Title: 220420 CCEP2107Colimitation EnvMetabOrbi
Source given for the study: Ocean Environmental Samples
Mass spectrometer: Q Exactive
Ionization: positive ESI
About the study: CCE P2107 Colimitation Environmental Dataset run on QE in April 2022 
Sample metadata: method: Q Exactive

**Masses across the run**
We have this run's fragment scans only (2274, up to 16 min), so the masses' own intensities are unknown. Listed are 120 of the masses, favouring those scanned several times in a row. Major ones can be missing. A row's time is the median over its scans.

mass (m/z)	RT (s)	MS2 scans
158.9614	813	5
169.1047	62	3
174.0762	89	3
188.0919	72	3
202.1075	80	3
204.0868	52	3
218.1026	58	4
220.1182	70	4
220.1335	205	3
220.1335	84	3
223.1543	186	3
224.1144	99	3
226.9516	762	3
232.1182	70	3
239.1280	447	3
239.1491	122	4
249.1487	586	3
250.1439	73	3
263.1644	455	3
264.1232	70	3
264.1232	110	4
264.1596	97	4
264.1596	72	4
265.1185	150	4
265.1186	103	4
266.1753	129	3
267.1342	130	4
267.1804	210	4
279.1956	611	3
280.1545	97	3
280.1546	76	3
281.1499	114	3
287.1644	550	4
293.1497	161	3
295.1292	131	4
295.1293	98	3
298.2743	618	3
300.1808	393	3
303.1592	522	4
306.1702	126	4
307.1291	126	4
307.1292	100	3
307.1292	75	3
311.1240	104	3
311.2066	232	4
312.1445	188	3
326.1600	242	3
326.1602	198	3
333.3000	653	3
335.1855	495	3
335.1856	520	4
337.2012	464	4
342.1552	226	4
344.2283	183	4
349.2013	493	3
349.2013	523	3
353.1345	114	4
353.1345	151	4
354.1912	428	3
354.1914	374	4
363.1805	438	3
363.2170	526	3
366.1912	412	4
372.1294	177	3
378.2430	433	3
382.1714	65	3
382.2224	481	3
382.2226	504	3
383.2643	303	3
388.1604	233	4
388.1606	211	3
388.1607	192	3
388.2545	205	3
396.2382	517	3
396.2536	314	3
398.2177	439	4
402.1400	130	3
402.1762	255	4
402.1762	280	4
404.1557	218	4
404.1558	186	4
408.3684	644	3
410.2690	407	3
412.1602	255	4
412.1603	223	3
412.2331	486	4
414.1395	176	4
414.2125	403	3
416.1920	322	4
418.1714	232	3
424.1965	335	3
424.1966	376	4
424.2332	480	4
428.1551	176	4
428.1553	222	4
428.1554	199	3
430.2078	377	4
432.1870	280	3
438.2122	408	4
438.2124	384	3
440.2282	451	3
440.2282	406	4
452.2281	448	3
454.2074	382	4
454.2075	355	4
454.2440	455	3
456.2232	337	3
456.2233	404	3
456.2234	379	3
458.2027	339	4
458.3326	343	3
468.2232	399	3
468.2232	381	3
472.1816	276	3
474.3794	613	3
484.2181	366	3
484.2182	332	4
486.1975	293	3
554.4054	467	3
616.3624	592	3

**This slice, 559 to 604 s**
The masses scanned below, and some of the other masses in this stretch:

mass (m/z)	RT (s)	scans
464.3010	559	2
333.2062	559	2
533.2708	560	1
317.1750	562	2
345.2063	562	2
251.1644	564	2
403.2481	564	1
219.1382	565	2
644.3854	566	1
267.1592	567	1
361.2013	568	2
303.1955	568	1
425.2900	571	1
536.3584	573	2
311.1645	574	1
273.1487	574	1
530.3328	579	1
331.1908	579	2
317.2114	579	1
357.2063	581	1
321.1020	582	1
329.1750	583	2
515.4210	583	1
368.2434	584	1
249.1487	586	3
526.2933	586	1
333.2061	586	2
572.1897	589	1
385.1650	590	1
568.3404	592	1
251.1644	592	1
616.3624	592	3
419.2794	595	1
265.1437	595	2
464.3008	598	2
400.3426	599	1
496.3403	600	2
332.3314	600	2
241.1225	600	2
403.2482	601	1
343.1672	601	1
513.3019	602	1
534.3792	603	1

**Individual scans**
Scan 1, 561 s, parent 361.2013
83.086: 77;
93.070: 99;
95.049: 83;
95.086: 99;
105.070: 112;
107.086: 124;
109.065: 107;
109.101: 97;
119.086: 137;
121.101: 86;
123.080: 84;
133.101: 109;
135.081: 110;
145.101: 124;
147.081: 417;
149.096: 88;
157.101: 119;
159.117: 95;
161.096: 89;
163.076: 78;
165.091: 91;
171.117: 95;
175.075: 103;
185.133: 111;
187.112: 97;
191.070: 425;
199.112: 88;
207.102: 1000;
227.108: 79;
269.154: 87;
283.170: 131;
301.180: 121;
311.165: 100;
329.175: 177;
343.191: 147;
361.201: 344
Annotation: Composition C21H29O5+; not identified further.
Peak assignments: 83.086 C6H11+; 93.070 C7H9+; 95.049 C6H7O+; 95.086 C7H11+; 105.070 C8H9+; 107.086 C8H11+; 109.065 C7H9O+; 109.101 C8H13+; 119.086 C9H11+; 121.101 C9H13+; 123.080 C8H11O+; 133.101 C10H13+; 135.081 C9H11O+; 147.081 C10H11O+; 149.096 C10H13O+; 157.101 C12H13+; 159.117 C12H15+; 161.096 C11H13O+; 163.076 C10H11O2+ (loss of C11H18O3); 165.091 C10H13O2+ (loss of C11H16O3); 171.117 C13H15+ (loss of C8H14O5); 175.075 C11H11O2+ (loss of C10H18O3); 185.133 C14H17+ (loss of C7H12O5); 187.112 C13H15O+ (loss of C8H14O4); 191.070 C11H11O3+ (loss of C10H18O2); 199.112 C14H15O+ (loss of C7H14O4); 207.102 C12H15O3+ (loss of C9H14O2); 227.108 C15H15O2+ (loss of C6H14O3); 269.154 C18H21O2+ (loss of C3H8O3); 283.170 C19H23O2+ (loss of C2H6O3); 301.180 C19H25O3+ (loss of C2H4O2); 311.165 C20H23O3+; 329.175 C20H25O4+ (loss of CH4O); 343.191 C21H27O4+ (loss of H2O); 361.201 precursor

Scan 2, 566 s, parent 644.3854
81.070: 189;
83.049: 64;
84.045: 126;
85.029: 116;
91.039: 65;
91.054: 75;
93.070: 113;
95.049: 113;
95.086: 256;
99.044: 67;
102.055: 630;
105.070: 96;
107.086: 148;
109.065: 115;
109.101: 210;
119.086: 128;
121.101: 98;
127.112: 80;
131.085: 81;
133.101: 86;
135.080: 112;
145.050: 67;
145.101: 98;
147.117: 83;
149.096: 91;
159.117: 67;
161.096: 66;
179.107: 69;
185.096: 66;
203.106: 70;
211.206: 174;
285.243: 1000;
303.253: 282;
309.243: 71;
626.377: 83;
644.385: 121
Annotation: Composition C29H58NO14+; not identified further. Class: Glycerolipids.
Peak assignments: 81.070 C6H9+; 83.049 C5H7O+; 85.029 C4H5O2+; 91.039 C3H7O3+; 91.054 C7H7+; 93.070 C7H9+; 95.049 C6H7O+; 95.086 C7H11+; 99.044 C5H7O2+; 105.070 C8H9+; 107.086 C8H11+; 109.065 C7H9O+; 109.101 C8H13+; 119.086 C9H11+; 121.101 C9H13+; 127.112 C8H15O+; 131.085 C10H11+; 133.101 C10H13+; 135.080 C9H11O+; 145.050 C6H9O4+; 147.117 C11H15+; 149.096 C10H13O+; 159.117 C12H15+; 161.096 C11H13O+; 179.107 C11H15O2+; 185.096 C13H13O+; 203.106 C13H15O2+; 211.206 C14H27O+; 285.243 C17H33O3+; 303.253 C17H35O4+; 309.243 C19H33O3+; 626.377 C29H56NO13+ (loss of H2O); 644.385 precursor

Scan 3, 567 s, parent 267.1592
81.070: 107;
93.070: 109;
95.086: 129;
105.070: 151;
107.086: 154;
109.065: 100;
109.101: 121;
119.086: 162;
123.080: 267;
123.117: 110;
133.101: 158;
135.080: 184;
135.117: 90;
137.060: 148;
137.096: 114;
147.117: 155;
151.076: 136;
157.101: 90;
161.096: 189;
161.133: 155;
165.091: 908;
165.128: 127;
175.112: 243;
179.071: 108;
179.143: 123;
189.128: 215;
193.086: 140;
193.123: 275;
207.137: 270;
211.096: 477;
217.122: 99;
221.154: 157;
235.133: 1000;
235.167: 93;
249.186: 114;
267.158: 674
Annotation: Ion C15H23O4+, likely [M+H]+ of C15H22O4; structure open.
Peak assignments: 81.070 C6H9+ (loss of C9H14O4); 93.070 C7H9+ (loss of C8H14O4); 95.086 C7H11+ (loss of C8H12O4); 105.070 C8H9+ (loss of C7H14O4); 107.086 C8H11+ (loss of C7H12O4); 109.065 C7H9O+ (loss of C8H14O3); 109.101 C8H13+ (loss of C7H10O4); 119.086 C9H11+ (loss of C6H12O4); 123.080 C8H11O+ (loss of C7H12O3); 123.117 C9H15+ (loss of C6H8O4); 133.101 C10H13+ (loss of C5H10O4); 135.080 C9H11O+ (loss of C6H12O3); 135.117 C10H15+ (loss of C5H8O4); 137.060 C8H9O2+ (loss of C7H14O2); 137.096 C9H13O+ (loss of C6H10O3); 147.117 C11H15+ (loss of C4H8O4); 151.076 C9H11O2+ (loss of C6H12O2); 157.101 C12H13+; 161.096 C11H13O+ (loss of C4H10O3); 161.133 C12H17+ (loss of C3H6O4); 165.091 C10H13O2+ (loss of C5H10O2); 165.128 C11H17O+ (loss of C4H6O3); 175.112 C12H15O+ (loss of C3H8O3); 179.071 C10H11O3+ (loss of C5H12O); 179.143 C12H19O+ (loss of C3H4O3); 189.128 C13H17O+ (loss of C2H6O3); 193.086 C11H13O3+ (loss of C4H10O); 193.123 C12H17O2+ (loss of C3H6O2); 211.096 C11H15O4+ (loss of C4H8); 217.122 C14H17O2+; 221.154 C14H21O2+ (loss of CH2O2); 235.133 C14H19O3+ (loss of CH4O); 267.158 precursor

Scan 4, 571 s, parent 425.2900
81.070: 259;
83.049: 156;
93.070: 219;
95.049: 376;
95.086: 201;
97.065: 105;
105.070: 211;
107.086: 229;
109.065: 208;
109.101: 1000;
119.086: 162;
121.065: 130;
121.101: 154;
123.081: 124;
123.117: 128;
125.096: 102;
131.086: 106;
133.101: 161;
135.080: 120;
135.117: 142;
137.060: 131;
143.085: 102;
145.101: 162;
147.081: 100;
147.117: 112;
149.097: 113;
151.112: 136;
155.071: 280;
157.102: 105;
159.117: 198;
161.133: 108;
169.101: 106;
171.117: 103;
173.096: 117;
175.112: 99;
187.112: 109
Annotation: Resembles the [M+H]+ spectrum of Radiclonic acid (CCC(C)CC(C)CC(CO)CC(C)C=C(C)C=C(CC(C)C(=O)O)C(=O)O, m/z 397.2949); the precursor differs by +CO. 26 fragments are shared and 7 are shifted. Formula C24H40O6, [M+H]+. Treat the relationship as a lead only.
Peak assignments: 81.070 C6H9+; 83.049 C5H7O+; 93.070 C7H9+; 95.049 C6H7O+; 95.086 C7H11+; 97.065 C6H9O+; 105.070 C8H9+; 107.086 C8H11+; 109.065 C7H9O+; 109.101 C8H13+; 119.086 C9H11+; 121.065 C8H9O+; 121.101 C9H13+; 123.081 C8H11O+; 123.117 C9H15+; 125.096 C8H13O+; 131.086 C10H11+; 133.101 C10H13+; 135.080 C9H11O+; 135.117 C10H15+; 137.060 C8H9O2+; 143.085 C11H11+; 147.081 C10H11O+; 147.117 C11H15+; 149.097 C10H13O+; 151.112 C10H15O+; 157.102 C12H13+; 159.117 C12H15+; 171.117 C13H15+; 173.096 C12H13O+; 175.112 C12H15O+; 187.112 C13H15O+

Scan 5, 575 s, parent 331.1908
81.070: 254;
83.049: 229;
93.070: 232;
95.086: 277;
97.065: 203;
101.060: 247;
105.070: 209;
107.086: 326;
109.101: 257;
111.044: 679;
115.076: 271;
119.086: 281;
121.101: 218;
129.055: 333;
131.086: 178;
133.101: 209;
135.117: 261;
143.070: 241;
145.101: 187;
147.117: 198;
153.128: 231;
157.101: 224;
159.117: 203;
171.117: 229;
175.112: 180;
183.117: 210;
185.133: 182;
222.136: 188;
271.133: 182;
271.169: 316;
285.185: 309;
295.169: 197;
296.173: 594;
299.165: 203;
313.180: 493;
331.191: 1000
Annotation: Composition C20H27O4+; not identified further.
Peak assignments: 81.070 C6H9+; 83.049 C5H7O+; 93.070 C7H9+; 95.086 C7H11+; 97.065 C6H9O+; 101.060 C5H9O2+; 105.070 C8H9+; 107.086 C8H11+; 109.101 C8H13+; 111.044 C6H7O2+; 115.076 C6H11O2+; 119.086 C9H11+; 121.101 C9H13+; 129.055 C6H9O3+; 131.086 C10H11+; 133.101 C10H13+ (loss of C10H14O4); 135.117 C10H15+ (loss of C10H12O4); 143.070 C7H11O3+ (loss of C13H16O); 147.117 C11H15+ (loss of C9H12O4); 153.128 C10H17O+ (loss of C10H10O3); 157.101 C12H13+ (loss of C8H14O4); 159.117 C12H15+ (loss of C8H12O4); 171.117 C13H15+ (loss of C7H12O4); 175.112 C12H15O+ (loss of C8H12O3); 183.117 C14H15+ (loss of C6H12O4); 185.133 C14H17+ (loss of C6H10O4); 271.133 C17H19O3+ (loss of C3H8O); 271.169 C18H23O2+ (loss of C2H4O2); 285.185 C19H25O2+ (loss of CH2O2); 295.169 C20H23O2+ (loss of 2 H2O); 299.165 C19H23O3+ (loss of CH4O); 313.180 C20H25O3+ (loss of H2O); 331.191 precursor

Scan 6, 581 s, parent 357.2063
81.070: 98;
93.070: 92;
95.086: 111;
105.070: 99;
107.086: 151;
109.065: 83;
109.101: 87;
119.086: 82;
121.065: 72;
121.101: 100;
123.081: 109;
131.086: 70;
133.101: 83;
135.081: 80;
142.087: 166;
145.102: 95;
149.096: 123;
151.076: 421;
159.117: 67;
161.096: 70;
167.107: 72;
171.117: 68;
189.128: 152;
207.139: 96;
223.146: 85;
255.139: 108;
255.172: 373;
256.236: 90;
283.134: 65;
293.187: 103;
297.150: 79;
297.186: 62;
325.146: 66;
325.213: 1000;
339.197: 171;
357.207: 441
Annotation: Composition C22H29O4+; not identified further. A better scan would help confirm this.

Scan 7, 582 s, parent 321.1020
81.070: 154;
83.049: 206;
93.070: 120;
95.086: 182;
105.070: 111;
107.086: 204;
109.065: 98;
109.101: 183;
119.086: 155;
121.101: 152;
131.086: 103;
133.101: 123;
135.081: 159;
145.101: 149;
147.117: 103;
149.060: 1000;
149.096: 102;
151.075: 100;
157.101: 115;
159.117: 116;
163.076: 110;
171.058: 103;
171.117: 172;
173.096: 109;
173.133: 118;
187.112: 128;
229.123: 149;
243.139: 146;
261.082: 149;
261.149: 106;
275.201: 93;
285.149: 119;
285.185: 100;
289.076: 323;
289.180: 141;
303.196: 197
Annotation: Losses from the precursor: CH4O to 289.076, C2H4O2 to 261.082. Candidate ion formulas, none certain: C14H17N4O3S+ 0.58. Top candidate: [M+H]+ of C14H16N4O3S. Assuming C14H17N4O3S+: peaks explained: 289.076 C13H13N4O2S+, 261.082 C12H13N4OS+, 173.096 C12H13O+, 163.076 C10H11O2+, 159.117 C12H15+, 157.101 C12H13+, 151.075 C9H11O2+, 149.096 C10H13O+, 149.060 C9H9O2+, 147.117 C11H15+, 135.081 C9H11O+, 133.101 C10H13+, 131.086 C10H11+, 121.101 C9H13+, 119.086 C9H11+, 109.101 C8H13+, 109.065 C7H9O+, 107.086 C8H11+, 105.070 C8H9+, 95.086 C7H11+, 93.070 C7H9+, 83.049 C5H7O+, 81.070 C6H9+.

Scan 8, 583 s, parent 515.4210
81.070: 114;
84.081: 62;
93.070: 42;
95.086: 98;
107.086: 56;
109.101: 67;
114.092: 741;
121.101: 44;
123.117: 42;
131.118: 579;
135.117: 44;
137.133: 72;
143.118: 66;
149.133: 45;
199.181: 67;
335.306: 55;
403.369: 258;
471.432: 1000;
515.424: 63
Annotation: Ion C32H55N2O3+, likely [M+H]+ of C32H54N2O3; structure open. Class: Prenol lipids.
Peak assignments: 81.070 C6H9+; 84.081 C5H10N+; 93.070 C7H9+; 95.086 C7H11+; 107.086 C8H11+; 109.101 C8H13+; 114.092 C6H12NO+; 121.101 C9H13+; 123.117 C9H15+; 131.118 C6H15N2O+; 135.117 C10H15+; 137.133 C10H17+; 143.118 C7H15N2O+; 149.133 C11H17+; 199.181 C11H23N2O+; 335.306 C21H39N2O+ (loss of C11H16O2); 403.369 C26H47N2O+ (loss of C6H8O2); 471.432 C31H55N2O+ (loss of CO2); 515.424 precursor

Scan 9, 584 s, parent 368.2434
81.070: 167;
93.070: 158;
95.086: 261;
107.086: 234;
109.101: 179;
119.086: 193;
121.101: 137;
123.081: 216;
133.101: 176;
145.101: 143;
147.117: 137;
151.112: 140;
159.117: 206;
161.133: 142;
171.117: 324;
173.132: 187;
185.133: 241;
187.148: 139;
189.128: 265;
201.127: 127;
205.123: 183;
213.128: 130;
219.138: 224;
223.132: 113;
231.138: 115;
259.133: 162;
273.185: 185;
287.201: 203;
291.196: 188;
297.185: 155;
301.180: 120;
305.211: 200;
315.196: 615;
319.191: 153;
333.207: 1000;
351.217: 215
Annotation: Ion C20H34NO5+, likely [M+NH4]+ of C20H30O5; structure open.
Peak assignments: 81.070 C6H9+; 93.070 C7H9+; 95.086 C7H11+; 107.086 C8H11+; 109.101 C8H13+; 119.086 C9H11+; 121.101 C9H13+; 123.081 C8H11O+; 133.101 C10H13+; 147.117 C11H15+; 151.112 C10H15O+; 159.117 C12H15+; 161.133 C12H17+; 171.117 C13H15+; 173.132 C13H17+ (loss of C7H17NO5); 185.133 C14H17+; 187.148 C14H19+ (loss of C6H15NO5); 189.128 C13H17O+ (loss of C7H17NO4); 201.127 C14H17O+; 205.123 C13H17O2+ (loss of C7H17NO3); 219.138 C14H19O2+ (loss of C6H15NO3); 273.185 C18H25O2+; 287.201 C19H27O2+; 291.196 C18H27O3+ (loss of C2H7NO2); 297.185 C20H25O2+; 301.180 C19H25O3+; 305.211 C19H29O3+ (loss of CH5NO2); 315.196 C20H27O3+ (loss of 2 H2O + NH3); 319.191 C19H27O4+; 333.207 C20H29O4+ (loss of H2O + NH3); 351.217 C20H31O5+ (loss of NH3)

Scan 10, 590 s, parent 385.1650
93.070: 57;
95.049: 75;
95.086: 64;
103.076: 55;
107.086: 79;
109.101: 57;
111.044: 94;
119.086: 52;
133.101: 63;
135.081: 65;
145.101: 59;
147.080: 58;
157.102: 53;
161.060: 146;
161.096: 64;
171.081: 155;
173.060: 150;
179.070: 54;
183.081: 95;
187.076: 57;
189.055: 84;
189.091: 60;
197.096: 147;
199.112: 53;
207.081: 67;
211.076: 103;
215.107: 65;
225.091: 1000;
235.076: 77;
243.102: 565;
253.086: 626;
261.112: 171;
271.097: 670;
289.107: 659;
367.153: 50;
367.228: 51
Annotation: Composition C22H25O6+; not identified further.
Peak assignments: 93.070 C7H9+; 95.049 C6H7O+; 95.086 C7H11+; 103.076 C5H11O2+; 107.086 C8H11+; 109.101 C8H13+; 111.044 C6H7O2+; 119.086 C9H11+; 133.101 C10H13+; 135.081 C9H11O+; 147.080 C10H11O+; 157.102 C12H13+; 161.060 C10H9O2+; 161.096 C11H13O+; 171.081 C12H11O+; 173.060 C11H9O2+; 179.070 C10H11O3+; 183.081 C13H11O+; 187.076 C12H11O2+ (loss of C10H14O4); 189.055 C11H9O3+ (loss of C11H16O3); 189.091 C12H13O2+ (loss of C10H12O4); 197.096 C14H13O+ (loss of C8H12O5); 199.112 C14H15O+ (loss of C8H10O5); 207.081 C15H11O+ (loss of C7H14O5); 211.076 C14H11O2+ (loss of C8H14O4); 215.107 C14H15O2+ (loss of C8H10O4); 225.091 C15H13O2+ (loss of C7H12O4); 235.076 C16H11O2+ (loss of C6H14O4); 243.102 C15H15O3+ (loss of C7H10O3); 253.086 C16H13O3+ (loss of C6H12O3); 261.112 C15H17O4+ (loss of C7H8O2); 271.097 C16H15O4+ (loss of C6H10O2); 289.107 C16H17O5+ (loss of C6H8O)

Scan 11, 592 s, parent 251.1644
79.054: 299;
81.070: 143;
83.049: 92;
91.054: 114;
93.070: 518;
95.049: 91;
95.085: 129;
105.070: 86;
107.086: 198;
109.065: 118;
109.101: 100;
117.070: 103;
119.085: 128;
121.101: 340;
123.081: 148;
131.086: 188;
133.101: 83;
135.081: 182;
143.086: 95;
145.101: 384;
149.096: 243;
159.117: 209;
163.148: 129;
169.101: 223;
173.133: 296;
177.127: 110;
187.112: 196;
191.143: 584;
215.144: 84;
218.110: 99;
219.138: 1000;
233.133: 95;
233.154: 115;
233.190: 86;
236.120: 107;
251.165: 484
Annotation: Level 3: related to the [M+H]+ ion of 8-[3-oxo-2-[(E)-pent-2-enyl]cyclopenten-1-yl]octanoic acid, CCC=CCC1=C(CCCCCCCC(=O)O)CCC1=O, with -C3H6 (-42.0470 Da). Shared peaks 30, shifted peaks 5. That gives C15H22O3 ([M+H]+). Treat the relationship as a lead only.
Peak assignments: 79.054 C6H7+ (loss of C9H16O3); 81.070 C6H9+ (loss of C9H14O3); 91.054 C7H7+ (loss of C8H16O3); 93.070 C7H9+ (loss of C8H14O3); 95.049 C6H7O+ (loss of C9H16O2); 95.085 C7H11+ (loss of C8H12O3); 105.070 C8H9+ (loss of C7H14O3); 107.086 C8H11+ (loss of C7H12O3); 109.065 C7H9O+ (loss of C8H14O2); 109.101 C8H13+ (loss of C7H10O3); 117.070 C9H9+ (loss of C6H14O3); 119.085 C9H11+ (loss of C6H12O3); 121.101 C9H13+ (loss of C6H10O3); 123.081 C8H11O+ (loss of C7H12O2); 131.086 C10H11+ (loss of C5H12O3); 133.101 C10H13+ (loss of C5H10O3); 135.081 C9H11O+ (loss of C6H12O2); 149.096 C10H13O+ (loss of C5H10O2); 159.117 C12H15+ (loss of C3H8O3); 173.133 C13H17+ (loss of C2H6O3); 177.127 C12H17O+ (loss of C3H6O2); 191.143 C13H19O+ (loss of C2H4O2); 215.144 C15H19O+ (loss of 2 H2O); 219.138 C14H19O2+ (loss of CH4O); 233.154 C15H21O2+ (loss of H2O); 251.165 precursor

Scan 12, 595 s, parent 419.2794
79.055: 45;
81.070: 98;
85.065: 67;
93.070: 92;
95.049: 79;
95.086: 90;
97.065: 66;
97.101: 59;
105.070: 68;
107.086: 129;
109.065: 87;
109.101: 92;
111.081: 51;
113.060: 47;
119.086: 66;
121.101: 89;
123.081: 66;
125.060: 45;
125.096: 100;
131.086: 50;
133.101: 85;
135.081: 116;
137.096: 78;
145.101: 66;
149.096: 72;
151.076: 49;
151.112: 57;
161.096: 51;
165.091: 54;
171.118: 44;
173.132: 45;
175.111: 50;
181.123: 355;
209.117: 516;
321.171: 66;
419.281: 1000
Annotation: Composition C25H39O5+; not identified further.
Peak assignments: 79.055 C6H7+; 81.070 C6H9+; 85.065 C5H9O+; 93.070 C7H9+; 95.049 C6H7O+; 95.086 C7H11+; 97.065 C6H9O+; 97.101 C7H13+; 105.070 C8H9+; 107.086 C8H11+; 109.065 C7H9O+; 109.101 C8H13+; 111.081 C7H11O+; 113.060 C6H9O2+; 119.086 C9H11+; 121.101 C9H13+; 123.081 C8H11O+; 125.060 C7H9O2+; 125.096 C8H13O+; 131.086 C10H11+; 133.101 C10H13+; 135.081 C9H11O+; 137.096 C9H13O+; 149.096 C10H13O+; 151.076 C9H11O2+; 151.112 C10H15O+; 161.096 C11H13O+; 165.091 C10H13O2+; 171.118 C13H15+; 173.132 C13H17+; 175.111 C12H15O+; 181.123 C11H17O2+; 209.117 C12H17O3+; 321.171 C18H25O5+ (loss of C7H14); 419.281 precursor

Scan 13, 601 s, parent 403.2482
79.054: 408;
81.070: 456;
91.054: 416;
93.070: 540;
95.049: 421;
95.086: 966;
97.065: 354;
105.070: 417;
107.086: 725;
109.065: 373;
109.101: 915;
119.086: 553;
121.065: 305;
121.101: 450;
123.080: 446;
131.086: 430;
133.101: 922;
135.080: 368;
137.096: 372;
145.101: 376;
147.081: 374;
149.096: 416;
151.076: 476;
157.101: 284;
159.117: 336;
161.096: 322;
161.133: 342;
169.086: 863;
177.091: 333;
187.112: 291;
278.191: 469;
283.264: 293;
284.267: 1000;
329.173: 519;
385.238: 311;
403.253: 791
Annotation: Losses from the precursor: H2O to 385.238. Fragments with one fitting formula: 169.086 C9H13O3+, 161.133 C12H17+, 159.117 C12H15+, 157.101 C12H13+, 151.076 C9H11O2+, 149.096 C10H13O+, 137.096 C9H13O+, 135.080 C9H11O+, 133.101 C10H13+, 131.086 C10H11+, 123.080 C8H11O+, 121.101 C9H13+, 121.065 C8H9O+, 119.086 C9H11+, 109.101 C8H13+, 109.065 C7H9O+, 107.086 C8H11+, 105.070 C8H9+, 97.065 C6H9O+, 95.086 C7H11+, 95.049 C6H7O+, 93.070 C7H9+, 91.054 C7H7+, 81.070 C6H9+, 79.054 C6H7+. Commonly read as 91.054 (benzyl or tropylium), though other structures fit.

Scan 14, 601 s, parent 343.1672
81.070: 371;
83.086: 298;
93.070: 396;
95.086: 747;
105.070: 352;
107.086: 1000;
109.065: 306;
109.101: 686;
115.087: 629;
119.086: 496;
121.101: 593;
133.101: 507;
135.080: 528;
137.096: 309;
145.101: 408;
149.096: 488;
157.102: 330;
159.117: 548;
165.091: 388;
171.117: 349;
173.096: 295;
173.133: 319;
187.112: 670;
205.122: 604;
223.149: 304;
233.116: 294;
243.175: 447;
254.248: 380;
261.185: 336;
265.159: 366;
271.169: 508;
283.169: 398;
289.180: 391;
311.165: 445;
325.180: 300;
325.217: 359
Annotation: Best ion formula, uncertain: C18H28ClO4+. This ion alone may not settle the call.
Peak assignments: 81.070 C6H9+; 83.086 C6H11+; 93.070 C7H9+; 95.086 C7H11+; 105.070 C8H9+; 107.086 C8H11+; 109.065 C7H9O+; 109.101 C8H13+; 119.086 C9H11+; 121.101 C9H13+; 133.101 C10H13+; 135.080 C9H11O+; 137.096 C9H13O+; 149.096 C10H13O+ (loss of C8H15ClO3); 157.102 C12H13+; 159.117 C12H15+ (loss of C6H13ClO4); 165.091 C10H13O2+ (loss of C8H15ClO2); 171.117 C13H15+; 173.096 C12H13O+; 173.133 C13H17+ (loss of C5H11ClO4); 187.112 C13H15O+; 205.122 C13H17O2+ (loss of C5H11ClO2); 223.149 C17H19+; 243.175 C17H23O+; 261.185 C17H25O2+ (loss of CH3ClO2); 271.169 C18H23O2+; 289.180 C18H25O3+

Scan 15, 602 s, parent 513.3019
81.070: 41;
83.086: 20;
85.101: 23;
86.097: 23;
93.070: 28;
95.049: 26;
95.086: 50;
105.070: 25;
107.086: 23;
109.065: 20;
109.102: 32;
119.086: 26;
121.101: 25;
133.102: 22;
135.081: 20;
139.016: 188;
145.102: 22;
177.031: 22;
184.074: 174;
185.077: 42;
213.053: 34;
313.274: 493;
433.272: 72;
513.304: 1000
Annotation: Fragments with one fitting formula: 121.101 C9H13+, 119.086 C9H11+, 109.102 C8H13+, 105.070 C8H9+, 95.086 C7H11+, 95.049 C6H7O+, 93.070 C7H9+, 81.070 C6H9+.

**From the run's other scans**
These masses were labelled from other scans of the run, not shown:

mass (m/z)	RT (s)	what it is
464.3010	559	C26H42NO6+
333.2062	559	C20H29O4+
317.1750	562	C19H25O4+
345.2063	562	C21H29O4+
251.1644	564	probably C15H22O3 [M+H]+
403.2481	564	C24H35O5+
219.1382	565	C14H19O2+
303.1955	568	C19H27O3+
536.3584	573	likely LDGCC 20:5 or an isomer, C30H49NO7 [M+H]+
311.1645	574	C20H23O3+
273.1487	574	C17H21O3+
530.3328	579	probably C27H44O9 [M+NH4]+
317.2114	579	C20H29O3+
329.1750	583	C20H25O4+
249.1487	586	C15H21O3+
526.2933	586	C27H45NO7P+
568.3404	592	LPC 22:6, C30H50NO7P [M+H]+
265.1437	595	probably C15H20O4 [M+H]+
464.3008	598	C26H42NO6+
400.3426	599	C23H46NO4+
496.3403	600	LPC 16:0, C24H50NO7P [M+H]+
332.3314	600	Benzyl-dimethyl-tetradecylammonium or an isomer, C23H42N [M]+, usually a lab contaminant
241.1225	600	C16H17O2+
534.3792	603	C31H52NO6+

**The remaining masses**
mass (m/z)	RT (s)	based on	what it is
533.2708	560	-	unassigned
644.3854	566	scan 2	C29H58NO14+
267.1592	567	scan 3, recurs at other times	probably C15H22O4 [M+H]+ (perhaps background, or a peak's tail)
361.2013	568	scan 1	C21H29O5+
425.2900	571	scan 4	probably C24H40O6 [M+H]+
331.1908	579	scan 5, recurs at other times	C20H27O4+ (perhaps background, or a peak's tail)
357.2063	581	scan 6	probably C22H29O4+
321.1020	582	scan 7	unassigned
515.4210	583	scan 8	probably C32H54N2O3 [M+H]+
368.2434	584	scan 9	probably C20H30O5 [M+NH4]+
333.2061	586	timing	probably [M+H-H2O]+ of the molecule that gives 368.2434 (C20H30O5)
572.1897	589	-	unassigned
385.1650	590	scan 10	C22H25O6+
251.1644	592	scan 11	probably C15H22O3 [M+H]+
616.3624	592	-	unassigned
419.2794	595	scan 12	C25H39O5+
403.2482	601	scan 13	unassigned
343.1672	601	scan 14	tentatively C18H28ClO4+
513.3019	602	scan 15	unassigned

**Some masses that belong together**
- At 584 s, 2 masses probably come from one molecule, C20H30O5: 368.2434 [M+NH4]+ and 333.2061 [M+H-H2O]+.